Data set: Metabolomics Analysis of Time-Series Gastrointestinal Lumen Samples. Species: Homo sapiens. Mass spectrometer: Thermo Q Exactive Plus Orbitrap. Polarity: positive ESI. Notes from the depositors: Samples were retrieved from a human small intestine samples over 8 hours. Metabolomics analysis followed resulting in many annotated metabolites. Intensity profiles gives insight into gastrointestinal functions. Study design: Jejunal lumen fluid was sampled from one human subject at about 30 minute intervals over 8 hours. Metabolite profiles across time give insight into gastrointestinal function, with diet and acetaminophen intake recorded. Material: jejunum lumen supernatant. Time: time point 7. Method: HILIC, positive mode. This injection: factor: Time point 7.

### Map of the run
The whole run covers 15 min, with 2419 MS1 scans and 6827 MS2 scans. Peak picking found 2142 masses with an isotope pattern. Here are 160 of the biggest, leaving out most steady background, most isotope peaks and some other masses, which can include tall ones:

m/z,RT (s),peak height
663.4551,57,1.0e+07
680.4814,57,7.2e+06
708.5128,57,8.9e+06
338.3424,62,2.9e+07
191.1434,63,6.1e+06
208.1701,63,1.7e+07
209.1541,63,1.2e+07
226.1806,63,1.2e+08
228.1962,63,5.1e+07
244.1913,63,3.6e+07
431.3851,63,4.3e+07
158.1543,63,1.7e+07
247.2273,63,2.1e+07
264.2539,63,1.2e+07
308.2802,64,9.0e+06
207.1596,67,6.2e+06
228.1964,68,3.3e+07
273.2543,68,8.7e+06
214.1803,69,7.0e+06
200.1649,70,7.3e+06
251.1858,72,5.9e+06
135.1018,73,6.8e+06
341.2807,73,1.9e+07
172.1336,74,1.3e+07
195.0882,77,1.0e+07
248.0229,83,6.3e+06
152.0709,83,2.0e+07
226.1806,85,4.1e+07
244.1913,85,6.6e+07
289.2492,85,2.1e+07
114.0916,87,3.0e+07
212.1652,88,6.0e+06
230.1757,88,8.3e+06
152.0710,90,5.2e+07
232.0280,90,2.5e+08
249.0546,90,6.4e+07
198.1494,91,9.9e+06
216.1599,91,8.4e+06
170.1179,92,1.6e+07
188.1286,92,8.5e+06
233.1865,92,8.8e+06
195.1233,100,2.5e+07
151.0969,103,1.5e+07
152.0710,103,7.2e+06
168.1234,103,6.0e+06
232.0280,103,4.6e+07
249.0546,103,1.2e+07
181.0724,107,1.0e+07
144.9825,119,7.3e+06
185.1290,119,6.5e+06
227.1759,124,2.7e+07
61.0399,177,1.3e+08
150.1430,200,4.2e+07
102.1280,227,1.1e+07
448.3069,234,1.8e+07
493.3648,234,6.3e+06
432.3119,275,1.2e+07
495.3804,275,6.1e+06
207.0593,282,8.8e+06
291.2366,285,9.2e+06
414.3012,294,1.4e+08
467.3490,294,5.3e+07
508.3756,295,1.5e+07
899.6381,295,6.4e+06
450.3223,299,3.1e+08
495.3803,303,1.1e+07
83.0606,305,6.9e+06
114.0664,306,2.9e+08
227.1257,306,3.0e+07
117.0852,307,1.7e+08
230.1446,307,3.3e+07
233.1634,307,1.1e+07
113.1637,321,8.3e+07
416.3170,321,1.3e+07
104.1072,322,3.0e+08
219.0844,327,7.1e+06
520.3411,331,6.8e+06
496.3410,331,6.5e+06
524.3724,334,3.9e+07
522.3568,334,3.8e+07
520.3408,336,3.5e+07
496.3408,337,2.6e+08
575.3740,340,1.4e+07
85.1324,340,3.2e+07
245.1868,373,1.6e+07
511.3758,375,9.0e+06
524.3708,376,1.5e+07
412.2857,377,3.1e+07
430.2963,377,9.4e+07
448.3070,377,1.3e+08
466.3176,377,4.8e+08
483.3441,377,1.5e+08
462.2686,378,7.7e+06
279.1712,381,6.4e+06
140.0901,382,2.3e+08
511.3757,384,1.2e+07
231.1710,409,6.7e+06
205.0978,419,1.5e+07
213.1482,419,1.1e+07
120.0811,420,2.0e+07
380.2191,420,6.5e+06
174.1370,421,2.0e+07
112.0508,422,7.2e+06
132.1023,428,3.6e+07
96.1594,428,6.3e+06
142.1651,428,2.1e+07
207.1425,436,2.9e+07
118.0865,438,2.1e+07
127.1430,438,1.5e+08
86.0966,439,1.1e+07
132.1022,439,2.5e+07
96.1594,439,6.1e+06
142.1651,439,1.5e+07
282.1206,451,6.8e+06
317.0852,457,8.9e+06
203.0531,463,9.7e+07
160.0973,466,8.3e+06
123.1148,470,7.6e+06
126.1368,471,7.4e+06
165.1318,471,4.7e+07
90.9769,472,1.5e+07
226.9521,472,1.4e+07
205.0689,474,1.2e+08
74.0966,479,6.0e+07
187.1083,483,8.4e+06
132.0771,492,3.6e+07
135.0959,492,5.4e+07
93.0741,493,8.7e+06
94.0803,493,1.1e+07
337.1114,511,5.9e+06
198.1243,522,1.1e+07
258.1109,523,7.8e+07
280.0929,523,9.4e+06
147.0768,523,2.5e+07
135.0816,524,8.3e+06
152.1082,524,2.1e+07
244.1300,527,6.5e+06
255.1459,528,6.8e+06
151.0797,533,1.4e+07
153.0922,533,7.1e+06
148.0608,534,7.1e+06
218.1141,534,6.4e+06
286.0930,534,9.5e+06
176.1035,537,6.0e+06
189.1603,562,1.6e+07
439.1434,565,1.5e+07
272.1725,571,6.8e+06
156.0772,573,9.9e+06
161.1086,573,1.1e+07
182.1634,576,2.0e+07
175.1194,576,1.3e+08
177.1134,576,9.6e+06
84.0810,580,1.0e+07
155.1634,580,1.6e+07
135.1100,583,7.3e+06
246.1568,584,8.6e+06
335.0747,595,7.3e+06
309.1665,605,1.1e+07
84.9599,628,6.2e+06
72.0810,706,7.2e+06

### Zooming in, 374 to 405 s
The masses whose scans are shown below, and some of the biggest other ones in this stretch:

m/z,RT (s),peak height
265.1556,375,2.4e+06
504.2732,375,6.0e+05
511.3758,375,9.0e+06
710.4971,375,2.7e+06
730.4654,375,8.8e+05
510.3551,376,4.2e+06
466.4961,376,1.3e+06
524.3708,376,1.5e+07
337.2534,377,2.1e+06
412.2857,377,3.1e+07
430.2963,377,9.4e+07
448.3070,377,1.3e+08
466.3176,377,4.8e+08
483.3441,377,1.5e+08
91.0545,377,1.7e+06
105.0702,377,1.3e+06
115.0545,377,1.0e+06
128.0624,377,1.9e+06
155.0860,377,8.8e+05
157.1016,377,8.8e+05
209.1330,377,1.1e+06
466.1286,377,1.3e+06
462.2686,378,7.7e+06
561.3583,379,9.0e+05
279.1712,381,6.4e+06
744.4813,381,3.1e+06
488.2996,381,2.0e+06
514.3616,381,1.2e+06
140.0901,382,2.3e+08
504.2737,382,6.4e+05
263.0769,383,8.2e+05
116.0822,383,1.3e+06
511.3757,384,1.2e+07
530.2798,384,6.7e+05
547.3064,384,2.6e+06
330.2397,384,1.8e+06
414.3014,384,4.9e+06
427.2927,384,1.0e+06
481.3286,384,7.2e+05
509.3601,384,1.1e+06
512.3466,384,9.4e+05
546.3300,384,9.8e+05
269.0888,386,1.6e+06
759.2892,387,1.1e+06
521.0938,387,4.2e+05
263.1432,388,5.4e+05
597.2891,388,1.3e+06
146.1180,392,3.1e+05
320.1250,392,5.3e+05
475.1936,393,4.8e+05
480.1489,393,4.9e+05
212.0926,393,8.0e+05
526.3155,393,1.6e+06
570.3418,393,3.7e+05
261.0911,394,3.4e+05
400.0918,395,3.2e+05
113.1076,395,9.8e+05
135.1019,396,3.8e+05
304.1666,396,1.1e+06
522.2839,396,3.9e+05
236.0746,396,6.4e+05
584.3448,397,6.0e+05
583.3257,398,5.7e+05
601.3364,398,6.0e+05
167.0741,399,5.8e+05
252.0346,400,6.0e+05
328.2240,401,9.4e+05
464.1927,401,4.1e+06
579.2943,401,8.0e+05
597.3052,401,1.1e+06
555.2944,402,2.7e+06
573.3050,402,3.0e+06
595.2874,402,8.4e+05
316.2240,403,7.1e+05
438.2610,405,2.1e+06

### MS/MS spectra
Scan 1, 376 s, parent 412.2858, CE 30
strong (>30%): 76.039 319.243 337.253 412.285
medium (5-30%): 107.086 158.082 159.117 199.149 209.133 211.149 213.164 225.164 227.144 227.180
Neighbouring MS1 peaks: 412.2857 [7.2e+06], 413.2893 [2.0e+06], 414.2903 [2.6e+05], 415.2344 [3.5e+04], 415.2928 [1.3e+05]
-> Composition C26H38NO3+; not identified further. Estimated probability 0.99. Class: Steroids and steroid derivatives. May be an in-source fragment.
Fragment ions: 412.285 = C26H38NO3+ (precursor); 337.253 = C24H33O+ (loss of C2H5NO2); 319.243 = C24H31+ (loss of C2H7NO3); 227.180 = C17H23+ (loss of C9H15NO3); 227.144 = C16H19O+ (loss of C10H19NO2); 225.164 = C17H21+ (loss of C9H17NO3); 213.164 = C16H21+ (loss of C10H17NO3); 211.149 = C16H19+; 209.133 = C16H17+; 199.149 = C15H19+; 159.117 = C12H15+; 158.082 = C7H12NO3+; 107.086 = C8H11+; 76.039 = C2H6NO2+

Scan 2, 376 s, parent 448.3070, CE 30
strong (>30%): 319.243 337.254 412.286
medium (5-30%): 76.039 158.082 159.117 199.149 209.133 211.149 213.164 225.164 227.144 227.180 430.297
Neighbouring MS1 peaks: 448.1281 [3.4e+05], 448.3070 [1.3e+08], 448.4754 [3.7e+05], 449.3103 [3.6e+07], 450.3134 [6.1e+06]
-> Composition C26H42NO5+; not identified further. Estimated probability 1.00. Class: Steroids and steroid derivatives.
Fragment ions: 430.297 = C26H40NO4+ (loss of H2O); 412.286 = C26H38NO3+ (loss of 2 H2O); 337.254 = C24H33O+; 319.243 = C24H31+; 227.180 = C17H23+; 227.144 = C16H19O+; 225.164 = C17H21+; 213.164 = C16H21+; 211.149 = C16H19+; 209.133 = C16H17+; 199.149 = C15H19+; 159.117 = C12H15+; 158.082 = C7H12NO3+; 76.039 = C2H6NO2+

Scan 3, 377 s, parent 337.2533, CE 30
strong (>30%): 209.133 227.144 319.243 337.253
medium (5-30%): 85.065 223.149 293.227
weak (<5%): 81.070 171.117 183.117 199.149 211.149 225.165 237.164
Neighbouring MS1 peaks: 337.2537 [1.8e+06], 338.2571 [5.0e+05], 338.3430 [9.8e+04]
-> Comes out with scan 1, whose fragments include this mass, so it may be a piece broken off in the ion source. Going by this scan only: Best ion formula, uncertain: C24H33O+. May be an in-source fragment. Estimated probability 0.84.
Fragment ions: 337.253 = C24H33O+ (precursor); 319.243 = C24H31+ (loss of H2O); 293.227 = C22H29+ (loss of C2H4O); 237.164 = C18H21+ (loss of C6H12O); 227.144 = C16H19O+ (loss of C8H14); 225.165 = C17H21+ (loss of C7H12O); 223.149 = C17H19+ (loss of C7H14O); 211.149 = C16H19+ (loss of C8H14O); 209.133 = C16H17+ (loss of C8H16O); 199.149 = C15H19+ (loss of C9H14O); 183.117 = C14H15+ (loss of C10H18O); 171.117 = C13H15+ (loss of C11H18O); 85.065 = C5H9O+; 81.070 = C6H9+

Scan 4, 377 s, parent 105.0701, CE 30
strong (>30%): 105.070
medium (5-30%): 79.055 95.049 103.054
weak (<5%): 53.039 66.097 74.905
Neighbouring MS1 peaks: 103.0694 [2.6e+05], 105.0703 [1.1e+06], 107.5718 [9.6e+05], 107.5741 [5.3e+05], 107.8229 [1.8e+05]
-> Composition C8H9+; not identified further. Estimated probability 1.00.
Fragment ions: 105.070 = C8H9+ (precursor); 79.055 = C6H7+ (loss of C2H2); 53.039 = C4H5+ (loss of C4H4)

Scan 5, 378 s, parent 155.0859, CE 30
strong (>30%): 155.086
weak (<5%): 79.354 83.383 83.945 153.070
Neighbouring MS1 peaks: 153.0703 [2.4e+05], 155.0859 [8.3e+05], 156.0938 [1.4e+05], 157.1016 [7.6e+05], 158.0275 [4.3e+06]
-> Composition C12H11+; not identified further. A better scan would help confirm this.

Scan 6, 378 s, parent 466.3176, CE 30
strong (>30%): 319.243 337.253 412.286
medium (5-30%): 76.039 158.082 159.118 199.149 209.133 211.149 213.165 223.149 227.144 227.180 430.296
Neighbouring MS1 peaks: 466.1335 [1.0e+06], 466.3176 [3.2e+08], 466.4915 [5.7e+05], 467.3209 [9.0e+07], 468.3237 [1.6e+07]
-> Level 2: glycocholic acid | C26H43NO6 | [M+H]+ | CC(CCC(=O)NCC(=O)O)C1CCC2C3C(O)CC4CC(O)CCC4(C)C3CC(O)C12C. Belongs to Lipids and lipid-like molecules > Steroids and steroid derivatives.
Fragment ions: 430.296 = C26H40NO4+ (loss of 2 H2O); 412.286 = C26H38NO3+ (loss of 3 H2O); 337.253 = C24H33O+; 319.243 = C24H31+; 227.180 = C17H23+; 227.144 = C16H19O+; 223.149 = C17H19+; 213.165 = C16H21+; 211.149 = C16H19+; 209.133 = C16H17+; 199.149 = C15H19+; 159.118 = C12H15+; 158.082 = C7H12NO3+; 76.039 = C2H6NO2+

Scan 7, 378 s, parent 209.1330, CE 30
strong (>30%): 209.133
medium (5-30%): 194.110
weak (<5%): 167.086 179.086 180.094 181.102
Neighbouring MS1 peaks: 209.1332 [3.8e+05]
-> Appears at about the same time as scan 6, whose fragments include this mass, so it may be a piece broken off in the ion source. Going by this scan only: Composition C16H17+; not identified further. May be an in-source fragment. Estimated probability 0.99.
Fragment ions: 209.133 = C16H17+ (precursor); 194.110 = C15H14+•; 181.102 = C14H13+ (loss of C2H4); 179.086 = C14H11+ (loss of C2H6); 167.086 = C13H11+ (loss of C3H6)

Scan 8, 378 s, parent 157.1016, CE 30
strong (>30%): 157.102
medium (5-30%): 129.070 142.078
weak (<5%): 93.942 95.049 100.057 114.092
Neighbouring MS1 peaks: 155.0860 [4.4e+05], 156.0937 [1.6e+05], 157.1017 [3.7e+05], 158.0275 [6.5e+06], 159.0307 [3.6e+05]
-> Composition C12H13+; not identified further. Estimated probability 0.97.
Fragment ions: 157.102 = C12H13+ (precursor); 142.078 = C11H10+•; 129.070 = C10H9+ (loss of C2H4)

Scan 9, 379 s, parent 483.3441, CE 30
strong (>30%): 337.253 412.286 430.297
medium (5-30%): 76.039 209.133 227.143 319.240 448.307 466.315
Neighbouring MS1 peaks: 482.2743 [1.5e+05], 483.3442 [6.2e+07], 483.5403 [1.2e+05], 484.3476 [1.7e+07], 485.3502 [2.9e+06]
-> Appears at about the same time as scan 6, and the two masses fit one molecule, C26H43NO6, as [M+H]+ there and [M+NH4]+ here. [M+NH4]+ of C26H43NO6. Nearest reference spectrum glycocholic acid, CC(CCC(=O)NCC(=O)O)C1CCC2C3C(O)CC4CC(O)CCC4(C)C3CC(O)C12C; the fit is partial, so an isomer is as likely. Compound class: Steroids and steroid derivatives.
Fragment ions: 412.286 = C26H38NO3+; 337.253 = C24H33O+; 227.143 = C16H19O+; 209.133 = C16H17+; 76.039 = C2H6NO2+

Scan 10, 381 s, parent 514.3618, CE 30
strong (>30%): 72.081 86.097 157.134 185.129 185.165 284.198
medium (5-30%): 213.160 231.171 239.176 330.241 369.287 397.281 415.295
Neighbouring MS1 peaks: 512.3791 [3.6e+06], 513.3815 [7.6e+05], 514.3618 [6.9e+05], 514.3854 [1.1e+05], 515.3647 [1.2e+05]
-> Likely formula C25H47N5O6 ([M+H]+, ion C25H48N5O6+). Estimated probability 0.96.
Fragment ions: 397.281 = C20H37N4O4+ (loss of C5H11NO2); 369.287 = C19H37N4O3+ (loss of C6H11NO3); 284.198 = C14H26N3O3+; 239.176 = C13H23N2O2+; 231.171 = C11H23N2O3+; 213.160 = C11H21N2O2+; 185.165 = C10H21N2O+; 185.129 = C9H17N2O2+; 157.134 = C8H17N2O+; 86.097 = C5H12N+; 72.081 = C4H10N+

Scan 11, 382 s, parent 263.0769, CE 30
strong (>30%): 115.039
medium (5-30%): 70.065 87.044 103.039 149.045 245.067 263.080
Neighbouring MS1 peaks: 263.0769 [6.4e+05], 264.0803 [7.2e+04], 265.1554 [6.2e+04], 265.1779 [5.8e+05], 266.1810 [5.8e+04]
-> Likely formula C10H14O8 ([M+H]+, ion C10H15O8+). Estimated probability 0.83.
Fragment ions: 245.067 = C10H13O7+ (loss of H2O); 149.045 = C5H9O5+ (loss of C5H6O3); 115.039 = C5H7O3+ (loss of C5H8O5); 103.039 = C4H7O3+ (loss of C6H8O5); 87.044 = C4H7O2+ (loss of C6H8O6)

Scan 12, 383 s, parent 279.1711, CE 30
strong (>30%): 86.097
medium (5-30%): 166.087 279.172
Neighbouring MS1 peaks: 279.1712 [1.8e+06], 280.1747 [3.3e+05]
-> Composition C15H23N2O3+; not identified further. Estimated probability 1.00. Class: Carboxylic acids and derivatives.
Fragment ions: 279.172 = C15H23N2O3+ (precursor); 166.087 = C9H12NO2+ (loss of C6H11NO); 86.097 = C5H12N+ (loss of C10H11NO3)

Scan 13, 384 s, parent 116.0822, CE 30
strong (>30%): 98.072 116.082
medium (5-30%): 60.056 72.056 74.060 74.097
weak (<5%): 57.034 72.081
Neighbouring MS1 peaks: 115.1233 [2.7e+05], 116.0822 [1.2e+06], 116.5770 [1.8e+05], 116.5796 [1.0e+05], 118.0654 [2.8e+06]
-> Likely formula C4H9N3O ([M+H]+, ion C4H10N3O+). Estimated probability 0.71.
Ranked candidates for C4H9N3O [M+H]+: 0.34 2-amino-1,4,5,6-tetrahydropyrimidin-6-ol, NC1=NCCC(O)N1; 0.04 2-(3-oxopropyl)guanidine, NC(N)=NCCC=O; 0.62 other
Fragment ions: 116.082 = C4H10N3O+ (precursor); 98.072 = C4H8N3+ (loss of H2O); 74.060 = C3H8NO+ (loss of CH2N2); 57.034 = C3H5O+ (loss of CH5N3)

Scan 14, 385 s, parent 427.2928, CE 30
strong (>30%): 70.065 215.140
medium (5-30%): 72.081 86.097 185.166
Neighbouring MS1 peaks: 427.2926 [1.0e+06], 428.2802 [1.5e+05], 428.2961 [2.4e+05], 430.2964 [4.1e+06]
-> Likely formula C21H38N4O5 ([M+H]+, ion C21H39N4O5+). Estimated probability 1.00. Class: Polypeptides.
Ranked candidates for C21H38N4O5 [M+H]+: 0.15 CC(C)CC(NC(=O)C(N)C(C)C)C(=O)N1CCCC1C(=O)NC(C(=O)O)C(C)C; 0.07 CCC(C)C(NC(=O)C(N)C(C)C)C(=O)N1CCCC1C(=O)NC(C(=O)O)C(C)C (in silico); 0.78 other
Fragment ions: 215.140 = C10H19N2O3+; 185.166 = C10H21N2O+; 86.097 = C5H12N+; 72.081 = C4H10N+; 70.065 = C4H8N+

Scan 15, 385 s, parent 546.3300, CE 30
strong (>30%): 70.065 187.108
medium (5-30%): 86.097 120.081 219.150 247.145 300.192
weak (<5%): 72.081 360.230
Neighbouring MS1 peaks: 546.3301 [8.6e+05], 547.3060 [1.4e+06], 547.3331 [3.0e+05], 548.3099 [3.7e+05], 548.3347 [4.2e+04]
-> Likely formula C28H43N5O6 ([M+H]+, ion C28H44N5O6+). Estimated probability 0.89. Class: Polypeptides.
Fragment ions: 300.192 = C14H26N3O4+; 247.145 = C14H19N2O2+; 219.150 = C13H19N2O+; 187.108 = C8H15N2O3+; 120.081 = C8H10N+; 86.097 = C5H12N+; 72.081 = C4H10N+; 70.065 = C4H8N+

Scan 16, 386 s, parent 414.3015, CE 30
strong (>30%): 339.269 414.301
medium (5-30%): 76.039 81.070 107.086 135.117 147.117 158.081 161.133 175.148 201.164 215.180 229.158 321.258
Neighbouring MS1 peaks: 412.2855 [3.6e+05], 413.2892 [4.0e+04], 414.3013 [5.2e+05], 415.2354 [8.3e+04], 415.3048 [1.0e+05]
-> Composition C26H40NO3+; not identified further. Estimated probability 1.00. Class: Steroids and steroid derivatives.
Fragment ions: 414.301 = C26H40NO3+ (precursor); 339.269 = C24H35O+ (loss of C2H5NO2); 321.258 = C24H33+ (loss of C2H7NO3); 229.158 = C16H21O+ (loss of C10H19NO2); 215.180 = C16H23+ (loss of C10H17NO3); 201.164 = C15H21+; 175.148 = C13H19+; 161.133 = C12H17+; 158.081 = C7H12NO3+; 147.117 = C11H15+; 135.117 = C10H15+; 107.086 = C8H11+; 81.070 = C6H9+; 76.039 = C2H6NO2+

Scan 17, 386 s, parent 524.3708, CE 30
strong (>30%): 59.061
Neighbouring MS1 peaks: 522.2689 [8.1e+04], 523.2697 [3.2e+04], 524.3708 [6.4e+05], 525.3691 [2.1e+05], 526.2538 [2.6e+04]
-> Composition C28H50N3O6+; not identified further. This ion alone may not settle the call. Estimated probability 0.91.
Fragment ions: 59.061 = C2H7N2+

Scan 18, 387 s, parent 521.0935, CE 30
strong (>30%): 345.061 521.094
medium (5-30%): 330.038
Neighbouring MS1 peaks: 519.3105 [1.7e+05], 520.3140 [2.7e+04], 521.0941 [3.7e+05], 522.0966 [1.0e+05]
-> [M+H]+ of C23H20O14; a weak lead is COc1c(-c2ccc(OC3OC(C(=O)O)C(O)C(O)C3O)c(O)c2)oc2cc3c(c(O)c2c1=O)OCO3 or something close to it. Estimated probability 0.51. Class: Flavonoids.
Ranked candidates for C23H20O14 [M+H]+: 0.24 COc1c(-c2ccc(OC3OC(C(=O)O)C(O)C(O)C3O)c(O)c2)oc2cc3c(c(O)c2c1=O)OCO3; 0.76 other
Fragment ions: 521.094 = C23H21O14+ (precursor); 345.061 = C17H13O8+ (loss of C6H8O6); 330.038 = C16H10O8+•

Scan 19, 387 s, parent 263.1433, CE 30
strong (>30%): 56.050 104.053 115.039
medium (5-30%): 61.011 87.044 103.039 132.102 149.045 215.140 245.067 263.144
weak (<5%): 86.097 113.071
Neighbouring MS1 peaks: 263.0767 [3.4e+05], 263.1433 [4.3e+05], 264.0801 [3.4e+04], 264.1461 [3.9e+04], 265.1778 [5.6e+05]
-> Likely formula C11H22N2O3S ([M+H]+, ion C11H23N2O3S+). Estimated probability 0.94. Class: Carboxylic acids and derivatives.
Fragment ions: 263.144 = C11H23N2O3S+ (precursor); 215.140 = C10H19N2O3+ (loss of CH4S); 132.102 = C6H14NO2+ (loss of C5H9NOS); 115.039 = C5H7O3+ (loss of C6H16N2S); 113.071 = C5H9N2O+ (loss of C6H14O2S); 104.053 = C4H10NS+ (loss of C7H13NO3); 103.039 = C4H7O3+ (loss of C7H16N2S); 87.044 = C4H7O2+ (loss of C7H16N2OS); 86.097 = C5H12N+ (loss of C6H11NO3S); 61.011 = C2H5S+; 56.050 = C3H6N+

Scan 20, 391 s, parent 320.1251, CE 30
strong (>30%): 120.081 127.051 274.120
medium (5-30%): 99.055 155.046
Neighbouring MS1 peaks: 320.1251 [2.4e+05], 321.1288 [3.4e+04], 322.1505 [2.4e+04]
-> Likely formula C15H17N3O5 ([M+H]+, ion C15H18N3O5+). Estimated probability 1.00. Class: Carboxylic acids and derivatives.
Ranked candidates for C15H17N3O5 [M+H]+: 0.45 CN1CC(=O)N(CC(=O)NC(Cc2ccccc2)C(=O)O)C1=O; 0.55 other
Fragment ions: 274.120 = C14H16N3O3+ (loss of CH2O2); 155.046 = C6H7N2O3+ (loss of C9H11NO2); 127.051 = C5H7N2O2+ (loss of C10H11NO3); 120.081 = C8H10N+; 99.055 = C4H7N2O+

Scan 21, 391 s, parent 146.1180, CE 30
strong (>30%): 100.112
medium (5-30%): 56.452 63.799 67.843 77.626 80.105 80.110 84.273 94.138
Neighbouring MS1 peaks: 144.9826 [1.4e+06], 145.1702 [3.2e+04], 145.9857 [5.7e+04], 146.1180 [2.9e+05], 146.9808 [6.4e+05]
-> Composition C7H16NO2+; not identified further. Estimated probability 1.00. Class: Carboxylic acids and derivatives. May be an in-source fragment.
Fragment ions: 100.112 = C6H14N+ (loss of CH2O2)

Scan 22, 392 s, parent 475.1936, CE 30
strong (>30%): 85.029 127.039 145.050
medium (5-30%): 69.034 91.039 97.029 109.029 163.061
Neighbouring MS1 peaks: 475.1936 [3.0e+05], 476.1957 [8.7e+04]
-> Putatively amygdalin (C20H27NO11, [M+NH4]+): N#CC(OC1OC(COC2OC(CO)C(O)C(O)C2O)C(O)C(O)C1O)c1ccccc1 Regioisomers cannot be ruled out by MS2. Compound class: Organic oxygen compounds > Organooxygen compounds.
Fragment ions: 163.061 = C6H11O5+; 145.050 = C6H9O4+; 127.039 = C6H7O3+; 109.029 = C6H5O2+; 97.029 = C5H5O2+; 91.039 = C3H7O3+; 85.029 = C4H5O2+; 69.034 = C4H5O+

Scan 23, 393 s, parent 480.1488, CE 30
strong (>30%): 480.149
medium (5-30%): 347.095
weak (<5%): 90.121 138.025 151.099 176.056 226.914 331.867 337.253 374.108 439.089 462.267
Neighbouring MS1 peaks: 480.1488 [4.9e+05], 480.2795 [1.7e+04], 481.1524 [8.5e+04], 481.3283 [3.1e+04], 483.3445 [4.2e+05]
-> Elutes with scan 22, and together they fit one molecule, C20H27NO11, as [M+NH4]+ there and [M+Na]+ here. [M+Na]+ of C20H27NO11; a weak lead is amygdalin, N#CC(OC1OC(COC2OC(CO)C(O)C(O)C2O)C(O)C(O)C1O)c1ccccc1 or something close to it. Estimated probability 0.54.
Fragment ions: 480.149 = C20H27NNaO11+ (precursor); 374.108 = C15H20NO10+ (loss of C5H7NaO); 347.095 = C12H20NaO10+ (loss of C8H7NO); 176.056 = C6H10NO5+

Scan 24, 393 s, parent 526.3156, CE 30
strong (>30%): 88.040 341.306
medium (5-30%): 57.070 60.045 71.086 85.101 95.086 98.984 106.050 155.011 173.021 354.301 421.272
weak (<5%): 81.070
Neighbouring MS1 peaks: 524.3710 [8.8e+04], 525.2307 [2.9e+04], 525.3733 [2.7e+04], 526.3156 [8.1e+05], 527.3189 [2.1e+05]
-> Tentative: LPS 18:0 (C24H48NO9P, [M+H]+). Belongs to lysophosphatidylserine.
Fragment ions: 421.272 = C21H42O6P+ (loss of C3H7NO3); 354.301 = C21H40NO3+ (loss of C3H9O6P); 341.306 = C21H41O3+ (loss of C3H8NO6P); 173.021 = C3H10O6P+; 155.011 = C3H8O5P+; 106.050 = C3H8NO3+; 98.984 = H4O4P+; 95.086 = C7H11+

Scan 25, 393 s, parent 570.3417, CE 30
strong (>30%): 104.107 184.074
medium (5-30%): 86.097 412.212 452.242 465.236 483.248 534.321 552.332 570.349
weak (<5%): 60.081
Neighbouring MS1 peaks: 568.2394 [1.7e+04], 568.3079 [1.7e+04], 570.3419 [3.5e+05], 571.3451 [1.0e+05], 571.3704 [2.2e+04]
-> Tentatively the lipid LPC 18:1;O3 (C26H52NO10P, [M+H]+). Estimated probability 0.94.
Fragment ions: 552.332 = C26H51NO9P+ (loss of H2O); 534.321 = C26H49NO8P+ (loss of 2 H2O); 452.242 = C20H39NO8P+ (loss of C6H14O2); 184.074 = C5H15NO4P+; 104.107 = C5H14NO+; 86.097 = C5H12N+; 60.081 = C3H10N+

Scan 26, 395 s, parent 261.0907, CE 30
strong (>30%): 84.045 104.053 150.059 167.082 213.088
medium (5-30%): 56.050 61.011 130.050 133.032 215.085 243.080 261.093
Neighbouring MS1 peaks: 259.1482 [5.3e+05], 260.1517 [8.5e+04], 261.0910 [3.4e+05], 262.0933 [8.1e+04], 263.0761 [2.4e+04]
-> Neutral formula C10H16N2O4S ([M+H]+); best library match PyroGlu-Met, SMILES O=C1CCC(C(=O)NC(CCSC)C(=O)O)N1. Belongs to Organic acids and derivatives > Carboxylic acids and derivatives.
Fragment ions: 261.093 = C10H17N2O4S+ (precursor); 243.080 = C10H15N2O3S+ (loss of H2O); 215.085 = C9H15N2O2S+ (loss of CH2O2); 213.088 = C9H13N2O4+ (loss of CH4S); 167.082 = C8H11N2O2+ (loss of C2H6O2S); 150.059 = C5H12NO2S+ (loss of C5H5NO2); 133.032 = C5H9O2S+ (loss of C5H8N2O2); 130.050 = C5H8NO3+ (loss of C5H9NOS); 104.053 = C4H10NS+ (loss of C6H7NO4); 84.045 = C4H6NO+ (loss of C6H11NO3S)

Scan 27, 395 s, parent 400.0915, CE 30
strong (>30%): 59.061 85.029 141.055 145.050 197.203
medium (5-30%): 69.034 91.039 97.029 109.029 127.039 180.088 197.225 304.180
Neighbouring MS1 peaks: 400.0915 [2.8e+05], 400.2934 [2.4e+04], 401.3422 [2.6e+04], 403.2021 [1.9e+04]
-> Likely formula C13H18O11S ([M+NH4]+, ion C13H22NO11S+). Estimated probability 0.95.
Fragment ions: 180.088 = C6H14NO5+; 145.050 = C6H9O4+; 141.055 = C7H9O3+; 127.039 = C6H7O3+; 109.029 = C6H5O2+; 97.029 = C5H5O2+; 91.039 = C3H7O3+; 85.029 = C4H5O2+; 69.034 = C4H5O+

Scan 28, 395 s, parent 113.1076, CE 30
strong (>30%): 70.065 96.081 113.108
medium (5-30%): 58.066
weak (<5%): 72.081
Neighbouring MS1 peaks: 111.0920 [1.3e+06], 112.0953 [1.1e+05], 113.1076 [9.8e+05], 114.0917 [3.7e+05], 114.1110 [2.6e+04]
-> Likely formula C6H12N2 ([M+H]+, ion C6H13N2+). Estimated probability 0.96.
Fragment ions: 113.108 = C6H13N2+ (precursor); 96.081 = C6H10N+ (loss of NH3); 72.081 = C4H10N+ (loss of C2H3N); 70.065 = C4H8N+ (loss of C2H5N); 58.066 = C3H8N+ (loss of C3H5N)

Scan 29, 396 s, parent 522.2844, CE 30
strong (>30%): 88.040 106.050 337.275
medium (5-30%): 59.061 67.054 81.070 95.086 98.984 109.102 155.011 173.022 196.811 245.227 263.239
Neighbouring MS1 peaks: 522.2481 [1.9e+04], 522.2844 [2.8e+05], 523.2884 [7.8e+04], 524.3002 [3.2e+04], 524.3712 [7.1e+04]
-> Tentatively the lipid LPS 18:2 (C24H44NO9P, [M+H]+). Estimated probability 0.64.
Fragment ions: 337.275 = C21H37O3+ (loss of C3H8NO6P); 263.239 = C18H31O+; 245.227 = C18H29+; 173.022 = C3H10O6P+; 155.011 = C3H8O5P+; 109.102 = C8H13+; 106.050 = C3H8NO3+; 98.984 = H4O4P+; 95.086 = C7H11+; 88.040 = C3H6NO2+; 81.070 = C6H9+; 67.054 = C5H7+

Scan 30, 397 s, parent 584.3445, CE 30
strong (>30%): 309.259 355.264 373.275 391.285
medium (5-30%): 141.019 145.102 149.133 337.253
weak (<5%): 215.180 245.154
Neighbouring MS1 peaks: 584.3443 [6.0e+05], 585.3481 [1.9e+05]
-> Likely formula C30H46O10 ([M+NH4]+, ion C30H50NO10+). Estimated probability 0.95. Class: Steroids and steroid derivatives.
Fragment ions: 391.285 = C24H39O4+ (loss of C6H11NO6); 373.275 = C24H37O3+; 355.264 = C24H35O2+; 309.259 = C23H33+; 245.154 = C16H21O2+; 215.180 = C16H23+; 149.133 = C11H17+; 145.102 = C11H13+; 141.019 = C6H5O4+

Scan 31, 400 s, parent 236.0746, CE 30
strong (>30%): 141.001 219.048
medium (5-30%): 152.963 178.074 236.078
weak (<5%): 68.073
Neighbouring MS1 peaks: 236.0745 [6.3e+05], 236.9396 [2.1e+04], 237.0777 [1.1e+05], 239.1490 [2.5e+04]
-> Best ion formula, uncertain: C12H14NO2S+. Estimated probability 0.79.
Fragment ions: 219.048 = C12H11O2S+ (loss of NH3); 141.001 = C6H5O2S+ (loss of C6H9N)

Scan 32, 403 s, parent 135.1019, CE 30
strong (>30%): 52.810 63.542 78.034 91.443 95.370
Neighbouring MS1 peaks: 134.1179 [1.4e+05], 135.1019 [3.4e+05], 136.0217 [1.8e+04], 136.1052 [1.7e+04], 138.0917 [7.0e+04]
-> Composition C6H15O3+; not identified further. A better scan would help confirm this. Much of the strong signal is not assigned to this ion.

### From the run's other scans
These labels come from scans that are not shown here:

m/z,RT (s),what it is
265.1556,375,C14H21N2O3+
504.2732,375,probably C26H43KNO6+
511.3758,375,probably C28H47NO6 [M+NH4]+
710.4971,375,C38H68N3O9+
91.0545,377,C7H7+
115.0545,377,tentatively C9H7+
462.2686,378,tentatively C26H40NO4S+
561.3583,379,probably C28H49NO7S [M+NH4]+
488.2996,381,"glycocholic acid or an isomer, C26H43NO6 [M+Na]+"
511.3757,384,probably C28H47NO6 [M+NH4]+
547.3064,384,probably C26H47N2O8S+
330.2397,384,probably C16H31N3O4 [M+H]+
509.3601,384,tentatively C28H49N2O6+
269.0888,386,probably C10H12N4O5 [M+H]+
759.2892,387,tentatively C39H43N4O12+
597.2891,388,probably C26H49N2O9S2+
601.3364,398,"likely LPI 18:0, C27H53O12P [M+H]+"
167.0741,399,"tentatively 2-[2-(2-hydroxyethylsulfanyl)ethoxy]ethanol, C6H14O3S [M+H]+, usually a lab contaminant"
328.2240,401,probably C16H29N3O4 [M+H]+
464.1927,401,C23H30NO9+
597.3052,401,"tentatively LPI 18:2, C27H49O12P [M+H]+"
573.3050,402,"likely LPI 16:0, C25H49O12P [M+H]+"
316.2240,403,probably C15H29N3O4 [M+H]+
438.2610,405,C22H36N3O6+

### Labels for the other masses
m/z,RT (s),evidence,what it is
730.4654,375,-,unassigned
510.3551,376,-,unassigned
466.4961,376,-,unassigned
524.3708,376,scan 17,probably C28H50N3O6+
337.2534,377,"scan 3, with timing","C24H33O+, probably an in-source fragment of the molecule that gives 466.3176 (putatively glycocholic acid)"
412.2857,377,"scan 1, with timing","C26H38NO3+, probably an in-source fragment of the molecule that gives 466.3176 (putatively glycocholic acid)"
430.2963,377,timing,probably [M+H-2H2O]+ of the molecule that gives 466.3176 (putatively glycocholic acid)
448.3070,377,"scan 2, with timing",probably [M+H-H2O]+ of the molecule that gives 466.3176 (putatively glycocholic acid)
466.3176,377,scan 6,"putatively glycocholic acid, C26H43NO6 [M+H]+"
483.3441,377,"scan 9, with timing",probably [M+NH4]+ of the molecule that gives 466.3176 (putatively glycocholic acid)
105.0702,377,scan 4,C8H9+
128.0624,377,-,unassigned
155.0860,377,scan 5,probably C12H11+
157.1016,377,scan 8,C12H13+
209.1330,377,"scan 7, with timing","C16H17+, probably an in-source fragment of the molecule that gives 466.3176 (putatively glycocholic acid)"
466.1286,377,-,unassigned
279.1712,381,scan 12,C15H23N2O3+
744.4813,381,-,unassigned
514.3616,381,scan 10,probably C25H47N5O6 [M+H]+
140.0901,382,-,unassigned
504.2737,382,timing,probably [M+K]+ of the molecule that gives 488.2996 (glycocholic acid or an isomer)
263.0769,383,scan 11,probably C10H14O8 [M+H]+
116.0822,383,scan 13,probably C4H9N3O [M+H]+
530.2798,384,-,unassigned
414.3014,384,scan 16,C26H40NO3+
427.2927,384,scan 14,probably C21H38N4O5 [M+H]+
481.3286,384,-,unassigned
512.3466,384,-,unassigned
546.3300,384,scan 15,probably C28H43N5O6 [M+H]+
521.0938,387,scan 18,"tentatively COc1c(-c2ccc(OC3OC(C(=O)O)C(O)C(O)C3O)c(O)c2)oc2cc3c(c(O)c2c1=O)OCO3 or an isomer, C23H20O14 [M+H]+"
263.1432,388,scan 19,probably C11H22N2O3S [M+H]+
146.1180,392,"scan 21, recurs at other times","C7H16NO2+ (perhaps background, or a peak's tail)"
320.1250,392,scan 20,probably C15H17N3O5 [M+H]+
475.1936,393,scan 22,"putatively amygdalin or an isomer, C20H27NO11 [M+NH4]+"
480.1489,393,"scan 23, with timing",probably [M+Na]+ of the molecule that gives 475.1936 (putatively amygdalin or an isomer)
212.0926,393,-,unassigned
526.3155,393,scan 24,"tentatively LPS 18:0 or an isomer, C24H48NO9P [M+H]+"
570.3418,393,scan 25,"tentatively LPC 18:1;O3, C26H52NO10P [M+H]+"
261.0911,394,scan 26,"putatively PyroGlu-Met, C10H16N2O4S [M+H]+"
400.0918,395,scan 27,probably C13H18O11S [M+NH4]+
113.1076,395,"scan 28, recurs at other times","probably C6H12N2 [M+H]+ (perhaps background, or a peak's tail)"
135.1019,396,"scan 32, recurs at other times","probably C6H15O3+ (the spectrum may be mixed) (perhaps background, or a peak's tail)"
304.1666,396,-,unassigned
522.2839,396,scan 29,"tentatively LPS 18:2, C24H44NO9P [M+H]+"
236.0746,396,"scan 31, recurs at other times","tentatively C12H14NO2S+ (perhaps background, or a peak's tail)"
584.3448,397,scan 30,probably C30H46O10 [M+NH4]+
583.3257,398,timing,probably [M+H-H2O]+ of the molecule that gives 601.3364 (likely LPI 18:0)
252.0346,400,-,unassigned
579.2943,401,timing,probably [M+H-H2O]+ of the molecule that gives 597.3052 (tentatively LPI 18:2)
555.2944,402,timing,probably [M+H-H2O]+ of the molecule that gives 573.3050 (likely LPI 16:0)
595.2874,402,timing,probably [M+Na]+ of the molecule that gives 573.3050 (likely LPI 16:0)

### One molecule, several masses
- At 377 s, 7 masses probably come from one molecule, putatively glycocholic acid (C26H43NO6): 466.3176 [M+H]+, 483.3441 [M+NH4]+, 448.3070 [M+H-H2O]+, 430.2963 [M+H-2H2O]+, 209.1330 fragment, 337.2534 fragment and 412.2857 fragment.
- At 381 s, 2 masses probably come from one molecule, glycocholic acid or an isomer (C26H43NO6): 488.2996 [M+Na]+ and 504.2737 [M+K]+.
- At 393 s, 2 masses probably come from one molecule, putatively amygdalin or an isomer (C20H27NO11): 475.1936 [M+NH4]+ and 480.1489 [M+Na]+.
- At 398 s, 2 masses probably come from one molecule, likely LPI 18:0 (C27H53O12P): 601.3364 [M+H]+ and 583.3257 [M+H-H2O]+.
- At 401 s, 2 masses probably come from one molecule, tentatively LPI 18:2 (C27H49O12P): 597.3052 [M+H]+ and 579.2943 [M+H-H2O]+.
- At 402 s, 3 masses probably come from one molecule, likely LPI 16:0 (C25H49O12P): 573.3050 [M+H]+, 595.2874 [M+Na]+ and 555.2944 [M+H-H2O]+.